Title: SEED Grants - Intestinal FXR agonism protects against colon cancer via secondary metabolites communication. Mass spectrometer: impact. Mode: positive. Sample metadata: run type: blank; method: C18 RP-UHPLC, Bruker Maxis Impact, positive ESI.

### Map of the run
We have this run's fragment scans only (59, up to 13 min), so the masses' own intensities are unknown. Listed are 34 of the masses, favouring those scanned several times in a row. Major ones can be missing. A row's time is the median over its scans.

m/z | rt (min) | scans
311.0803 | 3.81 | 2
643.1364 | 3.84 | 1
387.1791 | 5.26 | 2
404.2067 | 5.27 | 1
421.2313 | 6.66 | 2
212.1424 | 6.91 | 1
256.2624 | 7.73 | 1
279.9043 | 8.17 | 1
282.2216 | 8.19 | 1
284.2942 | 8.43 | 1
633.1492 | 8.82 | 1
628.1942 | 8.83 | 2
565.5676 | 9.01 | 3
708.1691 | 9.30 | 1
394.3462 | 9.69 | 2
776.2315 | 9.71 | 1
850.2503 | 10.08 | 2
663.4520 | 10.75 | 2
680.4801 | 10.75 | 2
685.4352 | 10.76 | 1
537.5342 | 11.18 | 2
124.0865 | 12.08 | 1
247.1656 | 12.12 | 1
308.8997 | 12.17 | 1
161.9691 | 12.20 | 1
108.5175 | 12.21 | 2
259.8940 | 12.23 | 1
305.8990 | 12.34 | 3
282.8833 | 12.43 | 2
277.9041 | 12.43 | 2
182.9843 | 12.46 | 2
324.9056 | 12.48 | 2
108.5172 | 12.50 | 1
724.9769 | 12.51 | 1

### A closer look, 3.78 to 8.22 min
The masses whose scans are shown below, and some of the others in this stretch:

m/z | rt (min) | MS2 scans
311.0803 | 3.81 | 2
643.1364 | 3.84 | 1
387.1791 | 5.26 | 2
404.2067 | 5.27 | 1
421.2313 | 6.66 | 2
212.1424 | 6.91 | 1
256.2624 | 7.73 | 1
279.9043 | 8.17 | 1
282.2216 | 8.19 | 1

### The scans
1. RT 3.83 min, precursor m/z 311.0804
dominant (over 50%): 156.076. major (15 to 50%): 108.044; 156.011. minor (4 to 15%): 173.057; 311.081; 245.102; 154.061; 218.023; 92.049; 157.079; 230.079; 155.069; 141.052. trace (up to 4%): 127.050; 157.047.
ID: [M+H]+ of C12H14N4O4S, probably Sulfadimethoxine, COc1cc(NS(=O)(=O)c2ccc(N)cc2)nc(OC)n1. Class: Benzene and substituted derivatives.
Peaks:
  92.049 C6H6N+ (piece *c1ccc(N)cc1)
  108.044 C6H6NO+
  154.061 C6H8N3O2+ (piece *Nc1cc(OC)nc(OC)n1)
  156.011 C6H6NO2S+ (piece *S(=O)(=O)c1ccc(N)cc1)
  156.076 C6H10N3O2+ (piece *Nc1cc(OC)nc(OC)n1)
  173.057 C9H7N3O+•
  218.023 C6H8N3O4S+ (piece *S(=O)(=O)Nc1cc(OC)nc(OC)n1)
  245.102 C12H13N4O2+ loss of H2O2S
  311.081 precursor
Ranked candidates for C12H14N4O4S [M+H]+:
  Sulfadimethoxine, COc1cc(NS(=O)(=O)c2ccc(N)cc2)nc(OC)n1: 79%
  sulphamoprine, COc1cc(OC)nc(NS(=O)(=O)c2ccc(N)cc2)n1: 9%
  Sulfadoxine, COc1ncnc(NS(=O)(=O)c2ccc(N)cc2)c1OC: 5%
  not listed: 7%

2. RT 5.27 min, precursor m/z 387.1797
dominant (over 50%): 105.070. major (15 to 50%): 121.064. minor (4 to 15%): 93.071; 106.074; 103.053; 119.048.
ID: C22H27O6+; most likely C22H26O6 as [M+H]+. No structure assigned. This scan alone may not settle the call.
Peaks:
  103.053 C8H7+
  105.070 C8H9+
  119.048 C8H7O+
  121.064 C8H9O+
Ranked candidates for C22H26O6 [M+H]+:
  Cc1ccc(C2OC3COC(c4ccc(C)cc4)OC3C(C(O)CO)O2)cc1: 33%
  Cc1ccc(C2OCC(C(O)C(O)C3COC(c4ccc(C)cc4)O3)O2)cc1: 10%
  Cc1ccc(C2OC3COC(c4ccccc4C)OC3C(C(O)CO)O2)cc1: 5%
  Cc1cccc(C2OC3COC(c4cccc(C)c4)OC3C(C(O)CO)O2)c1: 4%
  Cc1ccccc1C1OC2COC(c3ccccc3C)OC2C(C(O)CO)O1: 3%
  not listed: 45%

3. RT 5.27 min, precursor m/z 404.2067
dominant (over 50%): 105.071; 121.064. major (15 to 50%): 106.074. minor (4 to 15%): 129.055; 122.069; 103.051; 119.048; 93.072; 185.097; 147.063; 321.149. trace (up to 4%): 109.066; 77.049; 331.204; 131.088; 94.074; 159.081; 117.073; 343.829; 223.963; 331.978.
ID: Comes out with scan 2, and together they fit one molecule, C22H26O6, as [M+H]+ there and [M+NH4]+ here. That would make the ion C22H30NO6+.
Peaks:
  105.071 C8H9+
  121.064 C8H9O+
  185.097 C13H13O+
  321.149 C21H21O3+

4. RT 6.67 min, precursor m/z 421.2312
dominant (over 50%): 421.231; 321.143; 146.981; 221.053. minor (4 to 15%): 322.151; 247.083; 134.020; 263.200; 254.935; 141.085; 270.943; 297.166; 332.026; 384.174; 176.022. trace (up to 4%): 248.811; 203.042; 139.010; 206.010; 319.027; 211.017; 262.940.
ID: Tentatively Tri(butoxyethyl)phosphate, CCCCOCCOP(=O)(OCCOCCCC)OCCOCCCC (C18H39O7P, [M+Na]+). Class: Organic phosphoric acids and derivatives.
Peaks:
  146.981 C2H5NaO4P+
  263.200 C17H27O2+
  321.143 C12H27NaO6P+
  421.231 precursor
Ranked candidates for C18H39O7P [M+Na]+:
  Tri(butoxyethyl)phosphate, CCCCOCCOP(=O)(OCCOCCCC)OCCOCCCC: 69%
  not listed: 31%

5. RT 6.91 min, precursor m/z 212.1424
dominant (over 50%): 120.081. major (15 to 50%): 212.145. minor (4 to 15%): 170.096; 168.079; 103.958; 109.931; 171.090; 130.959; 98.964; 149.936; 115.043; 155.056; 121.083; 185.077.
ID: Best ion formula, uncertain: C15H18N+.
Peaks:
  120.081 C8H10N+ loss of C7H8
  170.096 C12H12N+ loss of C3H6
  212.145 precursor

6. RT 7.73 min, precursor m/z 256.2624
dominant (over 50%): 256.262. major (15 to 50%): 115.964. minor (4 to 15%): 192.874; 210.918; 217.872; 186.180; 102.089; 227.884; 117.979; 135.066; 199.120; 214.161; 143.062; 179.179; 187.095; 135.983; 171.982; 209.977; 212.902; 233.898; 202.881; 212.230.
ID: Best ion formula, uncertain: C16H34NO+. This scan alone may not settle the call.

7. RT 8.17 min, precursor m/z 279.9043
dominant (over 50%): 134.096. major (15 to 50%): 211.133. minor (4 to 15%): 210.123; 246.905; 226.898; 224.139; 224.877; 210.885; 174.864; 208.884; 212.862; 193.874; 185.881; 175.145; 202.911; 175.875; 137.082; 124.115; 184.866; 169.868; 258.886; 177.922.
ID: Likely inorganic or metal-containing ion.

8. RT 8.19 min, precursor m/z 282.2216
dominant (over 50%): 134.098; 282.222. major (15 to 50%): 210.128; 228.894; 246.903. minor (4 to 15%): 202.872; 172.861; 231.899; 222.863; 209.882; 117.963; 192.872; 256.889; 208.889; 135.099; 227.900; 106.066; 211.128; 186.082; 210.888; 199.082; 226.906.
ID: Ion formula C20H28N+; adduct and structure open. This scan alone may not settle the call.

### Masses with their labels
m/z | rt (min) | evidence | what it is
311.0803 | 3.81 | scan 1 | likely Sulfadimethoxine, C12H14N4O4S [M+H]+, often an added standard
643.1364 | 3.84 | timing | probably [2M+Na]+ of the molecule that gives 311.0803 (likely Sulfadimethoxine), often an added standard
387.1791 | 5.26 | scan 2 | probably C22H26O6 [M+H]+
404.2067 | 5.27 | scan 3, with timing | probably [M+NH4]+ of the molecule that gives 387.1791 (C22H26O6)
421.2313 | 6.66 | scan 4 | tentatively Tri(butoxyethyl)phosphate, C18H39O7P [M+Na]+, usually a lab contaminant
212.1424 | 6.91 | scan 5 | tentatively C15H18N+
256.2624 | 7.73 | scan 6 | tentatively C16H34NO+
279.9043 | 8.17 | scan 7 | probably an inorganic or metal-containing ion
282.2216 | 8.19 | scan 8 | probably C20H28N+

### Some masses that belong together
- At 3.81 min, 2 masses probably come from one molecule, likely Sulfadimethoxine (C12H14N4O4S), often an added standard: 311.0803 [M+H]+ and 643.1364 [2M+Na]+.
- At 5.26 min, 2 masses probably come from one molecule, C22H26O6: 387.1791 [M+H]+ and 404.2067 [M+NH4]+.